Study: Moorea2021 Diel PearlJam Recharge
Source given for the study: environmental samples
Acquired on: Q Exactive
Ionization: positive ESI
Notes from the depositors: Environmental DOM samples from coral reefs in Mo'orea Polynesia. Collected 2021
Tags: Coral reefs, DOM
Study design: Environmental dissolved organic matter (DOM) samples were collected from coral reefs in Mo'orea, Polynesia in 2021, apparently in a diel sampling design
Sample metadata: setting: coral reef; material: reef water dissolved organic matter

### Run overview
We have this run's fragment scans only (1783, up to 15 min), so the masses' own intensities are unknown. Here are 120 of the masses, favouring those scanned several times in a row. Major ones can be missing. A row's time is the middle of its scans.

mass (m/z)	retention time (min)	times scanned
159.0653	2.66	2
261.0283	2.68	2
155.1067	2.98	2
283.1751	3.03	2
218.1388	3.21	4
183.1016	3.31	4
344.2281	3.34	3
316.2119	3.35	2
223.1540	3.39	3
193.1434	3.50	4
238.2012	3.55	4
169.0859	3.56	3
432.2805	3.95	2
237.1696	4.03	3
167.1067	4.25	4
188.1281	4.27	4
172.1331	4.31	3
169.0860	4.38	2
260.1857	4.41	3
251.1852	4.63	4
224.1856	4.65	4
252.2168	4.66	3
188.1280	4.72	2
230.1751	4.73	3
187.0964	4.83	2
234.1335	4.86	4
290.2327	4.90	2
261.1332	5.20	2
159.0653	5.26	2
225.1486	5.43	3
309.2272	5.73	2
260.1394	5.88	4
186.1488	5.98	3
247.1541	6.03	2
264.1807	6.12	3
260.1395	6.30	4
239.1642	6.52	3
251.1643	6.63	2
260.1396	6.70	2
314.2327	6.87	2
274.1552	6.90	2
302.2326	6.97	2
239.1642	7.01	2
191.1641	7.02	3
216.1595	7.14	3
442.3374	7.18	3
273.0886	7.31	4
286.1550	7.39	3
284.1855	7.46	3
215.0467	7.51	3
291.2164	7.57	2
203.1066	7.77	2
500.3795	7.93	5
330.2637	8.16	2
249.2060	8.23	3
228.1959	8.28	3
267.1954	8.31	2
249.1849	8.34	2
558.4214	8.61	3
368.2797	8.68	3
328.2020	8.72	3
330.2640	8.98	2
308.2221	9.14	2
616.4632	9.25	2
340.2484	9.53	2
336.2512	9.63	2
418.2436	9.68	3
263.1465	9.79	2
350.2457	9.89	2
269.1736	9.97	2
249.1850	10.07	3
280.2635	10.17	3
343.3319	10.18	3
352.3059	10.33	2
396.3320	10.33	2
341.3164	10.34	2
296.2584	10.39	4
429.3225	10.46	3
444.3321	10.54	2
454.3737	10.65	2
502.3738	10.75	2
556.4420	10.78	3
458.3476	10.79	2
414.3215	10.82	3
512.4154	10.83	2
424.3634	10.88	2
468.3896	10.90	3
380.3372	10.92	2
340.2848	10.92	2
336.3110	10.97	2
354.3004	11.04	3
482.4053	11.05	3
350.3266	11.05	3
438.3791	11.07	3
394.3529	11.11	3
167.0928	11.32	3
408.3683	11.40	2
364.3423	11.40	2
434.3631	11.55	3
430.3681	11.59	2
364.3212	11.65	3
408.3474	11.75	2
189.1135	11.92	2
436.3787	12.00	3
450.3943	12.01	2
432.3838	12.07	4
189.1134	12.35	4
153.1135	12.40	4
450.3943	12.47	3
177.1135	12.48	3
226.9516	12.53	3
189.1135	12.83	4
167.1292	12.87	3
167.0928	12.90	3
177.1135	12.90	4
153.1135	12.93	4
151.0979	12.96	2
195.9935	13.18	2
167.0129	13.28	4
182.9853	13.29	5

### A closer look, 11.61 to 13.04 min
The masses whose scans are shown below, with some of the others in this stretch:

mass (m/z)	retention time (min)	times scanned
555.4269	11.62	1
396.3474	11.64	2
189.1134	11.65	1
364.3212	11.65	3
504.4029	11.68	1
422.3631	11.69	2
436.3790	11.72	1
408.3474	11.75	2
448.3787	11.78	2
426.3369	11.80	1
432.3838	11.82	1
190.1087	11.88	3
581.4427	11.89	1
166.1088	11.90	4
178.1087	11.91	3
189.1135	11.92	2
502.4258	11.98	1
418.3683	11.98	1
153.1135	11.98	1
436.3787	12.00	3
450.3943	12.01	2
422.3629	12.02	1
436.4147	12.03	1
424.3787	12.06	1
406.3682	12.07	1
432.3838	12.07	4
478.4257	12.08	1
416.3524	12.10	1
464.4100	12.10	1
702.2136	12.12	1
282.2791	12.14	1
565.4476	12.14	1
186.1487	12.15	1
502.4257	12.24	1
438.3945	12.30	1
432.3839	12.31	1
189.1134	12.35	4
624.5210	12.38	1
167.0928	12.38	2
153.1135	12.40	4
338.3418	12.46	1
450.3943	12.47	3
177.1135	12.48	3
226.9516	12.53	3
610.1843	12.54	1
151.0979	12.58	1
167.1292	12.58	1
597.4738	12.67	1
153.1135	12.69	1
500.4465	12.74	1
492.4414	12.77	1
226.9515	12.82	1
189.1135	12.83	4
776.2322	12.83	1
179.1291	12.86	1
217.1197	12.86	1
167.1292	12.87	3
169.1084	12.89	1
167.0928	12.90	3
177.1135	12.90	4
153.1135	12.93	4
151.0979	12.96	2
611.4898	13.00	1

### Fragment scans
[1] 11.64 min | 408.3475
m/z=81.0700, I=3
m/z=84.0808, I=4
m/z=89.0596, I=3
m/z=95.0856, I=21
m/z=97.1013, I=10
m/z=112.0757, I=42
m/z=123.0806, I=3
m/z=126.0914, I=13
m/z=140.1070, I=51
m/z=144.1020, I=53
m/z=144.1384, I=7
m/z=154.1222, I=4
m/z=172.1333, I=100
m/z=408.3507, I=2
Tentative composition C25H46NO3+.
Peak formulas, by exact mass: 84.0808 C5H10N+ | 95.0856 C7H11+ | 97.1013 C7H13+ | 112.0757 C6H10NO+ | 126.0914 C7H12NO+ | 140.1070 C8H14NO+ | 144.1020 C7H14NO2+ | 144.1384 C8H18NO+ | 172.1333 C9H18NO2+ | 408.3507 C25H46NO3+ (precursor)

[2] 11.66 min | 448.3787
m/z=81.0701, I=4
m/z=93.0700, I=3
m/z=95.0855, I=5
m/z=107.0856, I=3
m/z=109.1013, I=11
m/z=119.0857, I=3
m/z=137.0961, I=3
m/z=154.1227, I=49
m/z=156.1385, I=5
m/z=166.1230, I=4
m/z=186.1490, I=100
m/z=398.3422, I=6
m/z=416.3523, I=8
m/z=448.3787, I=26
Tentative composition C28H50NO3+.
Peak formulas, by exact mass: 81.0701 C6H9+ | 95.0855 C7H11+ | 109.1013 C8H13+ | 154.1227 C9H16NO+ | 156.1385 C9H18NO+ | 186.1490 C10H20NO2+ | 398.3422 C27H44NO+ | 416.3523 C27H46NO2+ loss of CH4O | 448.3787 C28H50NO3+ (precursor)

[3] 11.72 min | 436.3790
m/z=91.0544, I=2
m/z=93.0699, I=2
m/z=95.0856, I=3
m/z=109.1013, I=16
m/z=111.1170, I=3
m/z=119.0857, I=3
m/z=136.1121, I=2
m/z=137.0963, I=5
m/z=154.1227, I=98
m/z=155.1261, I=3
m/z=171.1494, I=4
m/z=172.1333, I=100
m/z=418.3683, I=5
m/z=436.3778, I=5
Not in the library, but it fragments like FA 18:1 amide of gamma-aminobutyric acid offset by +68.0626 = +C5H8. Formula C27H49NO3, [M+H]+. The scaffold is a hypothesis.
Peak formulas, by exact mass: 91.0544 C7H7+ | 93.0699 C7H9+ | 95.0856 C7H11+ | 109.1013 C8H13+ | 111.1170 C8H15+ | 154.1227 C9H16NO+ | 172.1333 C9H18NO2+ | 436.3778 C27H50NO3+ (precursor)

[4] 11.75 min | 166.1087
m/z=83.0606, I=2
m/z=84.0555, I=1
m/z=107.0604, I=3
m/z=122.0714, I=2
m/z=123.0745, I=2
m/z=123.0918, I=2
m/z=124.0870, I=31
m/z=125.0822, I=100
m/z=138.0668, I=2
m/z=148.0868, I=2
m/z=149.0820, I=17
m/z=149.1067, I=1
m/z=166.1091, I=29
Composition C7H12N5+; not identified further.
Peak formulas, by exact mass: 124.0870 C6H10N3+ loss of CH2N2 | 125.0822 C5H9N4+ loss of C2H3N | 149.0820 C7H9N4+ loss of NH3 | 166.1091 C7H12N5+ (precursor)

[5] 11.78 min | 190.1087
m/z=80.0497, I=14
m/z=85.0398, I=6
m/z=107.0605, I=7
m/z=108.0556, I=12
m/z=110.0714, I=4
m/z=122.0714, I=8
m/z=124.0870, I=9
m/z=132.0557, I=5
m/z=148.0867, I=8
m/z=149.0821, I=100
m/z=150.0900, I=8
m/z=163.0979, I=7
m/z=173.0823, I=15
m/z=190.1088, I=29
Composition C9H12N5+; not identified further.
Peak formulas, by exact mass: 80.0497 C5H6N+ | 107.0605 C6H7N2+ loss of C3H5N3 | 108.0556 C5H6N3+ loss of C4H6N2 | 110.0714 C5H8N3+ loss of C4H4N2 | 122.0714 C6H8N3+ loss of C3H4N2 | 124.0870 C6H10N3+ loss of C3H2N2 | 132.0557 C7H6N3+ loss of C2H6N2 | 148.0867 C8H10N3+ loss of CH2N2 | 149.0821 C7H9N4+ loss of C2H3N | 163.0979 C8H11N4+ loss of HCN | 173.0823 C9H9N4+ loss of NH3 | 190.1088 C9H12N5+ (precursor)

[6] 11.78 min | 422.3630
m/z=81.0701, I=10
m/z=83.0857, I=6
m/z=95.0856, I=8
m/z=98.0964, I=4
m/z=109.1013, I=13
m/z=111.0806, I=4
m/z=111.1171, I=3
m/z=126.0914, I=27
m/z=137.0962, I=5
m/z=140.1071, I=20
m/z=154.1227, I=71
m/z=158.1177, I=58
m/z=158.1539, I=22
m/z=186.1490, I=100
Composition C26H48NO3+; not identified further.
Peak formulas, by exact mass: 81.0701 C6H9+ | 83.0857 C6H11+ | 95.0856 C7H11+ | 98.0964 C6H12N+ | 109.1013 C8H13+ | 111.0806 C7H11O+ | 126.0914 C7H12NO+ | 137.0962 C9H13O+ | 140.1071 C8H14NO+ | 154.1227 C9H16NO+ | 158.1177 C8H16NO2+ | 158.1539 C9H20NO+ | 186.1490 C10H20NO2+

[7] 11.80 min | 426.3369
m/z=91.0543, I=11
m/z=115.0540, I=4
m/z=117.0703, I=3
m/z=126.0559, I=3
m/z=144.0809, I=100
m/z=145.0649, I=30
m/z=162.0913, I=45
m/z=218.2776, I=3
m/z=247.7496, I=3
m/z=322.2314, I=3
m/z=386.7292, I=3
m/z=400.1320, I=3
Composition C28H44NO2+; not identified further.
Peak formulas, by exact mass: 91.0543 C7H7+ | 144.0809 C10H10N+ | 145.0649 C10H9O+ | 162.0913 C10H12NO+

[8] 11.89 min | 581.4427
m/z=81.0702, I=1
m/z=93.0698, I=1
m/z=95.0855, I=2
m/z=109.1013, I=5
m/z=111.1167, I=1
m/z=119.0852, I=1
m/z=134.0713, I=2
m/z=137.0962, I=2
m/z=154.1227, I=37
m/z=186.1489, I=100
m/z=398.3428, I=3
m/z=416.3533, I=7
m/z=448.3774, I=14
Fragments with one fitting formula: 154.1227 C9H16NO+, 109.1013 C8H13+. Tentative formulas, best first: C35H57N4O3+ 0.27.

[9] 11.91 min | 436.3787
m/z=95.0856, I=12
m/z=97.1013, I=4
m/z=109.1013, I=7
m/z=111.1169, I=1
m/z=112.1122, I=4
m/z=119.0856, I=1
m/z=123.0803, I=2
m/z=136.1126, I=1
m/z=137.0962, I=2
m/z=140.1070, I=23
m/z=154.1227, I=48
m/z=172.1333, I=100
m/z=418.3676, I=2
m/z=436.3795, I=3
Ion C27H50NO3+, likely [M+H]+ of C27H49NO3; structure open.
Peak formulas, by exact mass: 95.0856 C7H11+ | 97.1013 C7H13+ | 109.1013 C8H13+ | 112.1122 C7H14N+ | 140.1070 C8H14NO+ | 154.1227 C9H16NO+ | 172.1333 C9H18NO2+ | 436.3795 C27H50NO3+ (precursor)

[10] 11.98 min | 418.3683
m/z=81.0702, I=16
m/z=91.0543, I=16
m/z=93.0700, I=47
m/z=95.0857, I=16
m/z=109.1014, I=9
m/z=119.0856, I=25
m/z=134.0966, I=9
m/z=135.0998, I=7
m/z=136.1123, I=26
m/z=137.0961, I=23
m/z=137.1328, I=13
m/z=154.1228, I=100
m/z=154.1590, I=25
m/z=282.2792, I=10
Tentative composition C27H48NO2+.
Peak formulas, by exact mass: 81.0702 C6H9+ | 91.0543 C7H7+ | 93.0700 C7H9+ | 95.0857 C7H11+ | 109.1014 C8H13+ | 119.0856 C9H11+ | 134.0966 C9H12N+ | 136.1123 C9H14N+ | 137.0961 C9H13O+ | 137.1328 C10H17+ | 154.1228 C9H16NO+ | 154.1590 C10H20N+ | 282.2792 C18H36NO+

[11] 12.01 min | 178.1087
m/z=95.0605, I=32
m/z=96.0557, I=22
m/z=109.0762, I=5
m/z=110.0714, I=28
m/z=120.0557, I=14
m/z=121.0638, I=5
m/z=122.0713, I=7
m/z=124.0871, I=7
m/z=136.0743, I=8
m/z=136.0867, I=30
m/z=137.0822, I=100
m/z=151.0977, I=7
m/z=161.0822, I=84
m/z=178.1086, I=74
Composition C8H12N5+; not identified further.
Peak formulas, by exact mass: 95.0605 C5H7N2+ loss of C3H5N3 | 96.0557 C4H6N3+ loss of C4H6N2 | 109.0762 C6H9N2+ loss of C2H3N3 | 110.0714 C5H8N3+ loss of C3H4N2 | 120.0557 C6H6N3+ loss of C2H6N2 | 122.0713 C6H8N3+ loss of C2H4N2 | 124.0871 C6H10N3+ loss of C2H2N2 | 136.0867 C7H10N3+ loss of CH2N2 | 137.0822 C6H9N4+ loss of C2H3N | 151.0977 C7H11N4+ loss of HCN | 161.0822 C8H9N4+ loss of NH3 | 178.1086 C8H12N5+ (precursor)

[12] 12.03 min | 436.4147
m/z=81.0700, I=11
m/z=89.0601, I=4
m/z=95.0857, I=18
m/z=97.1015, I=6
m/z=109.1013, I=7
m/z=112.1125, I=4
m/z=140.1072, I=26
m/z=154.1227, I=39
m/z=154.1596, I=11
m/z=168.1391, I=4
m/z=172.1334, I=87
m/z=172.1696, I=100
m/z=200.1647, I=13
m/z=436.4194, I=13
Tentatively the lipid NAE 26:2 (C28H53NO2, [M+H]+).
Peak formulas, by exact mass: 81.0700 C6H9+ | 95.0857 C7H11+ | 97.1015 C7H13+ | 109.1013 C8H13+ | 140.1072 C8H14NO+ | 154.1227 C9H16NO+ | 154.1596 C10H20N+ | 172.1334 C9H18NO2+ | 172.1696 C10H22NO+ | 200.1647 C11H22NO2+ | 436.4194 C28H54NO2+ (precursor)

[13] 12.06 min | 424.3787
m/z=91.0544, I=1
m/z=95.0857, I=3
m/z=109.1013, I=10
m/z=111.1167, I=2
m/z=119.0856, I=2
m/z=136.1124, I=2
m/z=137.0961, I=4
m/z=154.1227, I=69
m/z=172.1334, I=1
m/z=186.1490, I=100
Ion C26H50NO3+, likely [M+H]+ of C26H49NO3; structure open.
Peak formulas, by exact mass: 109.1013 C8H13+ | 154.1227 C9H16NO+ | 186.1490 C10H20NO2+

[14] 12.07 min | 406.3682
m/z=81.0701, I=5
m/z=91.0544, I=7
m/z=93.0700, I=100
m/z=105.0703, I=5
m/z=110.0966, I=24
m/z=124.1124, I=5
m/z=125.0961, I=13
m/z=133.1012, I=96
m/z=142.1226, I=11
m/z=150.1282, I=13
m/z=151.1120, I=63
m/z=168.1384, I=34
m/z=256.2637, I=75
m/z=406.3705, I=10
Composition C26H48NO2+; not identified further.
Peak formulas, by exact mass: 81.0701 C6H9+ | 91.0544 C7H7+ | 93.0700 C7H9+ | 105.0703 C8H9+ | 110.0966 C7H12N+ | 124.1124 C8H14N+ | 125.0961 C8H13O+ | 133.1012 C10H13+ | 142.1226 C8H16NO+ | 150.1282 C10H16N+ | 151.1120 C10H15O+ | 168.1384 C10H18NO+ | 256.2637 C16H34NO+ | 406.3705 C26H48NO2+ (precursor)

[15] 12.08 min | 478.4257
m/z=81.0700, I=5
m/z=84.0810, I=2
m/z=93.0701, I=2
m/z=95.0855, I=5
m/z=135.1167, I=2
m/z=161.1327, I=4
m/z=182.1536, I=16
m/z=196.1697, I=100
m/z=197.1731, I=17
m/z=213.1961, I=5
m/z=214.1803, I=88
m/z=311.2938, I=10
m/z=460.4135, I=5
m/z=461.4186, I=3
Composition C30H56NO3+; not identified further. Class: Fatty Acyls.
Peak formulas, by exact mass: 81.0700 C6H9+ | 95.0855 C7H11+ | 182.1536 C11H20NO+ | 196.1697 C12H22NO+ | 214.1803 C12H24NO2+ | 311.2938 C20H39O2+

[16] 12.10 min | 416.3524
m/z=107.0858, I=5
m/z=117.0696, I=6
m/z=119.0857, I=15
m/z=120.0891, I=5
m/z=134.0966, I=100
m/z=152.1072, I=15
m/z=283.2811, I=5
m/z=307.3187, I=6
Tentative composition C27H46NO2+. Another ion of the same compound would help confirm this.
Peak formulas, by exact mass: 107.0858 C8H11+ | 117.0696 C9H9+ | 119.0857 C9H11+ | 134.0966 C9H12N+ | 152.1072 C9H14NO+

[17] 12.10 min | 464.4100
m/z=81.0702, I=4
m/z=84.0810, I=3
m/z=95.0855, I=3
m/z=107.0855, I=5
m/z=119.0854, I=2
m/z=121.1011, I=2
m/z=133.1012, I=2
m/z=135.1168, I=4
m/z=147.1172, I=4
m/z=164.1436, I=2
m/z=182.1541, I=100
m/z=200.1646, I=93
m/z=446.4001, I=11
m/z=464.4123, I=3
Composition C29H54NO3+; not identified further.
Peak formulas, by exact mass: 81.0702 C6H9+ | 107.0855 C8H11+ | 182.1541 C11H20NO+ | 200.1646 C11H22NO2+ | 446.4001 C29H52NO2+ loss of H2O | 464.4123 C29H54NO3+ (precursor)

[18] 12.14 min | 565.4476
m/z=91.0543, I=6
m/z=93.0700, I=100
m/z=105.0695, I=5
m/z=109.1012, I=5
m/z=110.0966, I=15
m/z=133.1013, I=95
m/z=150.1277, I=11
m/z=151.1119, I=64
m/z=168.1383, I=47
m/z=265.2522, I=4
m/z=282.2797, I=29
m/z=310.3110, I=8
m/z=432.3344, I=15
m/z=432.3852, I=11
Fragments with one fitting formula: 168.1383 C10H18NO+, 151.1119 C10H15O+, 150.1277 C10H16N+, 133.1013 C10H13+, 110.0966 C7H12N+, 109.1012 C8H13+, 105.0695 C8H9+, 93.0700 C7H9+, 91.0543 C7H7+. Tentative formulas, best first: C35H57N4O2+ 0.08.

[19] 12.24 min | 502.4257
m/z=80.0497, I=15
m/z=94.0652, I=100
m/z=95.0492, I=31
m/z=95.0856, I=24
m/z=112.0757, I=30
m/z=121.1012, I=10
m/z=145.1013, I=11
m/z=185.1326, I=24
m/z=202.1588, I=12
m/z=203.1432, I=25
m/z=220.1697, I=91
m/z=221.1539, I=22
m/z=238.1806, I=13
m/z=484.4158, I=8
Composition C32H56NO3+; not identified further.
Peak formulas, by exact mass: 80.0497 C5H6N+ | 94.0652 C6H8N+ | 95.0492 C6H7O+ | 95.0856 C7H11+ | 112.0757 C6H10NO+ | 121.1012 C9H13+ | 145.1013 C11H13+ | 185.1326 C14H17+ | 202.1588 C14H20N+ | 203.1432 C14H19O+ | 220.1697 C14H22NO+ | 221.1539 C14H21O2+ | 238.1806 C14H24NO2+ | 484.4158 C32H54NO2+ loss of H2O

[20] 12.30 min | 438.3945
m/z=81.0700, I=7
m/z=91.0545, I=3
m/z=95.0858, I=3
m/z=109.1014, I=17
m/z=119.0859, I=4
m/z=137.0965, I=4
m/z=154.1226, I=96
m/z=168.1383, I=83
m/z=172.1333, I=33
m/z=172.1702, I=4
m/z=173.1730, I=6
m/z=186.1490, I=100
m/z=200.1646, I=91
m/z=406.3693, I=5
Tentative composition C27H52NO3+.
Peak formulas, by exact mass: 81.0700 C6H9+ | 109.1014 C8H13+ | 154.1226 C9H16NO+ | 168.1383 C10H18NO+ | 172.1333 C9H18NO2+ | 186.1490 C10H20NO2+ | 200.1646 C11H22NO2+ | 406.3693 C26H48NO2+ loss of CH4O

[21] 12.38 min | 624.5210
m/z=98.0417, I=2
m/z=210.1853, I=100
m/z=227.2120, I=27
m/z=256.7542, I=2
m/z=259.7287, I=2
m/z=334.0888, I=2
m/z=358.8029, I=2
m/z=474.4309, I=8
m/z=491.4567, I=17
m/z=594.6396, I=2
No annotation.

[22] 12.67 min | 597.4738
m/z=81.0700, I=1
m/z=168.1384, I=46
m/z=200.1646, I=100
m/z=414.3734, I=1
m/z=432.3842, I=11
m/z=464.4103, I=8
Fragments with one fitting formula: 168.1384 C10H18NO+. Tentative formulas, best first: C36H61N4O3+ 0.32.

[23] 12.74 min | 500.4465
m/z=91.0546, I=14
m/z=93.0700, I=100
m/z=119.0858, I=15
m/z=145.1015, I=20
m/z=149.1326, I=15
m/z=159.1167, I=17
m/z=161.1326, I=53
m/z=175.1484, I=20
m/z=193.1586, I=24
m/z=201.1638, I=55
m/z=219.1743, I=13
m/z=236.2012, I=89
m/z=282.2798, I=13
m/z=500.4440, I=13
Composition C33H58NO2+; not identified further.
Peak formulas, by exact mass: 91.0546 C7H7+ | 93.0700 C7H9+ | 119.0858 C9H11+ | 145.1015 C11H13+ | 149.1326 C11H17+ | 159.1167 C12H15+ | 161.1326 C12H17+ | 175.1484 C13H19+ | 193.1586 C13H21O+ | 201.1638 C15H21+ | 219.1743 C15H23O+ | 236.2012 C15H26NO+ | 282.2798 C18H36NO+ | 500.4440 C33H58NO2+ (precursor)

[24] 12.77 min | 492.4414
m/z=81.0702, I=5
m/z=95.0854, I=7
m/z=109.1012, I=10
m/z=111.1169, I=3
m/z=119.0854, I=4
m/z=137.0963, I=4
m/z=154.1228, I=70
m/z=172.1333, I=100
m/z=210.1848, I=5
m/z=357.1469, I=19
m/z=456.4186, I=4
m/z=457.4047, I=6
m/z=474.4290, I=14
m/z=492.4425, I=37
Tentative composition C31H58NO3+.
Peak formulas, by exact mass: 81.0702 C6H9+ | 95.0854 C7H11+ | 109.1012 C8H13+ | 137.0963 C9H13O+ | 154.1228 C9H16NO+ | 172.1333 C9H18NO2+ | 210.1848 C13H24NO+ | 457.4047 C31H53O2+ loss of H2O + NH3 | 492.4425 C31H58NO3+ (precursor)

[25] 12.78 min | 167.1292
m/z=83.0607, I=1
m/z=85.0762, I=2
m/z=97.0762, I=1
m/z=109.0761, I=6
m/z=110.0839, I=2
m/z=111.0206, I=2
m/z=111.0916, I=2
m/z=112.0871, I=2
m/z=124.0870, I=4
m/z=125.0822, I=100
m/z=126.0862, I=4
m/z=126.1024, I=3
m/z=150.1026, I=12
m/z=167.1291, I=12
Composition C8H15N4+; not identified further.
Peak formulas, by exact mass: 109.0761 C6H9N2+ loss of C2H6N2 | 125.0822 C5H9N4+ loss of C3H6 | 150.1026 C8H12N3+ loss of NH3 | 167.1291 C8H15N4+ (precursor)

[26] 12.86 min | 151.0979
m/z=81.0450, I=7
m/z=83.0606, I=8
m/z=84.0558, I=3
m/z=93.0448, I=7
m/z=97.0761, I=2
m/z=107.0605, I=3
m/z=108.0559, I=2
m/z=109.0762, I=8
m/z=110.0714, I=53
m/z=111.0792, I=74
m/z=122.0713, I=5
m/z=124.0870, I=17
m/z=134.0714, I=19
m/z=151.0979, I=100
Composition C7H11N4+; not identified further.
Peak formulas, by exact mass: 81.0450 C4H5N2+ loss of C3H6N2 | 83.0606 C4H7N2+ loss of C3H4N2 | 84.0558 C3H6N3+ loss of C4H5N | 93.0448 C5H5N2+ loss of C2H6N2 | 107.0605 C6H7N2+ loss of CH4N2 | 109.0762 C6H9N2+ loss of CH2N2 | 110.0714 C5H8N3+ loss of C2H3N | 122.0713 C6H8N3+ loss of CH3N | 124.0870 C6H10N3+ loss of HCN | 134.0714 C7H8N3+ loss of NH3 | 151.0979 C7H11N4+ (precursor)

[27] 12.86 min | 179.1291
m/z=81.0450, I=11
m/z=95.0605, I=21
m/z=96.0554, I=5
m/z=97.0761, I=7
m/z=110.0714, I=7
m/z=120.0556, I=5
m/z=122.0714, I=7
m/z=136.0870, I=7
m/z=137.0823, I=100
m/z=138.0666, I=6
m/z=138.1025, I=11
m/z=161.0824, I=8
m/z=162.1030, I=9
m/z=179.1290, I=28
Composition C9H15N4+; not identified further.
Peak formulas, by exact mass: 81.0450 C4H5N2+ loss of C5H10N2 | 95.0605 C5H7N2+ loss of C4H8N2 | 96.0554 C4H6N3+ loss of C5H9N | 97.0761 C5H9N2+ loss of C4H6N2 | 110.0714 C5H8N3+ loss of C4H7N | 120.0556 C6H6N3+ loss of C3H9N | 122.0714 C6H8N3+ loss of C3H7N | 136.0870 C7H10N3+ loss of C2H5N | 137.0823 C6H9N4+ loss of C3H6 | 138.1025 C7H12N3+ loss of C2H3N | 162.1030 C9H12N3+ loss of NH3 | 179.1290 C9H15N4+ (precursor)

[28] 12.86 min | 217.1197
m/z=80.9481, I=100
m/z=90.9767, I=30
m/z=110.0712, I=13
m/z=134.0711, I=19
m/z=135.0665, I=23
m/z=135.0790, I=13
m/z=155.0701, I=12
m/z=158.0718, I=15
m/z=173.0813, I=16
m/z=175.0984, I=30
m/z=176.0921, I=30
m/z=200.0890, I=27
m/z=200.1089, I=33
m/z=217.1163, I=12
Tentative composition C10H13N6+. Another ion of the same compound would help confirm this.

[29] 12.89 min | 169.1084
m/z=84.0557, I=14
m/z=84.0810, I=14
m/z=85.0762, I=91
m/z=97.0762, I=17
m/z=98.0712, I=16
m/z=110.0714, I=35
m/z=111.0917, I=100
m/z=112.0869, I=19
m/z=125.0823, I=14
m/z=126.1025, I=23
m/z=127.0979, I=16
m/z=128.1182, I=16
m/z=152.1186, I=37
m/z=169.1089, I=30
Composition C7H13N4O+; not identified further.
Peak formulas, by exact mass: 84.0557 C3H6N3+ loss of C4H7NO | 84.0810 C5H10N+ loss of C2H3N3O | 85.0762 C4H9N2+ loss of C3H4N2O | 97.0762 C5H9N2+ loss of C2H4N2O | 98.0712 C4H8N3+ loss of C3H5NO | 110.0714 C5H8N3+ loss of C2H5NO | 111.0917 C6H11N2+ loss of CH2N2O | 112.0869 C5H10N3+ loss of C2H3NO | 125.0823 C5H9N4+ loss of C2H4O | 126.1025 C6H12N3+ loss of HNCO | 127.0979 C5H11N4+ loss of C2H2O | 169.1089 C7H13N4O+ (precursor)

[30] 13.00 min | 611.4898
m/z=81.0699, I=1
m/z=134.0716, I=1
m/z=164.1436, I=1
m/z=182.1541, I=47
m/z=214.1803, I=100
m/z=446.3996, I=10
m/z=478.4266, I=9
Tentative formulas, best first: C37H63N4O3+ 0.20.

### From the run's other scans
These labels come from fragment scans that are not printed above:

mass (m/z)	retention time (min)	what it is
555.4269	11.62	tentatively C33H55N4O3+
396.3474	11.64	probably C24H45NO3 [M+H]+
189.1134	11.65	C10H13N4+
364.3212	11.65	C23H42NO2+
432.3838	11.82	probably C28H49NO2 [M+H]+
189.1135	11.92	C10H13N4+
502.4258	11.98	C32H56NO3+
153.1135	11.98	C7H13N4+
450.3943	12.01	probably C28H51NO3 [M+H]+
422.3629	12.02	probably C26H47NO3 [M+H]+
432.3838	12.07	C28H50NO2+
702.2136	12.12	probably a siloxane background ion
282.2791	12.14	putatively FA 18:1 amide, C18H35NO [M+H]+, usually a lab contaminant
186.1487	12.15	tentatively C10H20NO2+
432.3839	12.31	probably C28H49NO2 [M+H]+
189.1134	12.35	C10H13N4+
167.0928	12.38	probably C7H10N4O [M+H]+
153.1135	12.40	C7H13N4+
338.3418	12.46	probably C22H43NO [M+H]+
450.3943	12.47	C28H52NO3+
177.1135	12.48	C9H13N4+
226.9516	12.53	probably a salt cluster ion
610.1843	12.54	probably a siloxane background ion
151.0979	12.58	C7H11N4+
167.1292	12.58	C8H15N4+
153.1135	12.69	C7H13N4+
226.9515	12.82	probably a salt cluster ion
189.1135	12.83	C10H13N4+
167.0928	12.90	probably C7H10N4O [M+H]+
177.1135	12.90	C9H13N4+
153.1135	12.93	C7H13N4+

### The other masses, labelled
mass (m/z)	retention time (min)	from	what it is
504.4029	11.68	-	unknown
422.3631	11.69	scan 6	C26H48NO3+
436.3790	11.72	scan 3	probably C27H49NO3 [M+H]+
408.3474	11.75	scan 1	tentatively C25H46NO3+
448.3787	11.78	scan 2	tentatively C28H50NO3+
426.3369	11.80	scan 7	C28H44NO2+
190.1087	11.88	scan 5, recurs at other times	C9H12N5+ (perhaps background, or a peak's tail)
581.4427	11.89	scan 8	unknown
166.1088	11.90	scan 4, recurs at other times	C7H12N5+ (perhaps background, or a peak's tail)
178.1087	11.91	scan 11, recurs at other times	C8H12N5+ (perhaps background, or a peak's tail)
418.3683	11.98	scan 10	tentatively C27H48NO2+
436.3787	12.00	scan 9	probably C27H49NO3 [M+H]+
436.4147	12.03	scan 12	tentatively NAE 26:2, C28H53NO2 [M+H]+
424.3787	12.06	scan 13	probably C26H49NO3 [M+H]+
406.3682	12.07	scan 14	C26H48NO2+
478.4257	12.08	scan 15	C30H56NO3+
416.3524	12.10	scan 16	tentatively C27H46NO2+
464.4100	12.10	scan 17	C29H54NO3+
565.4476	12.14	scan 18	unknown
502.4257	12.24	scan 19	C32H56NO3+
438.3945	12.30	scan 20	tentatively C27H52NO3+
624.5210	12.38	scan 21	unknown
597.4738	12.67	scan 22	unknown
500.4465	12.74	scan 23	C33H58NO2+
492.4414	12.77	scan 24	tentatively C31H58NO3+
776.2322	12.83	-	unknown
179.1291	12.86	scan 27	C9H15N4+
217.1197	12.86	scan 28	tentatively C10H13N6+
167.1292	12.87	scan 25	C8H15N4+
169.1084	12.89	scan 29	C7H13N4O+
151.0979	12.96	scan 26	C7H11N4+
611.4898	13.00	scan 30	unknown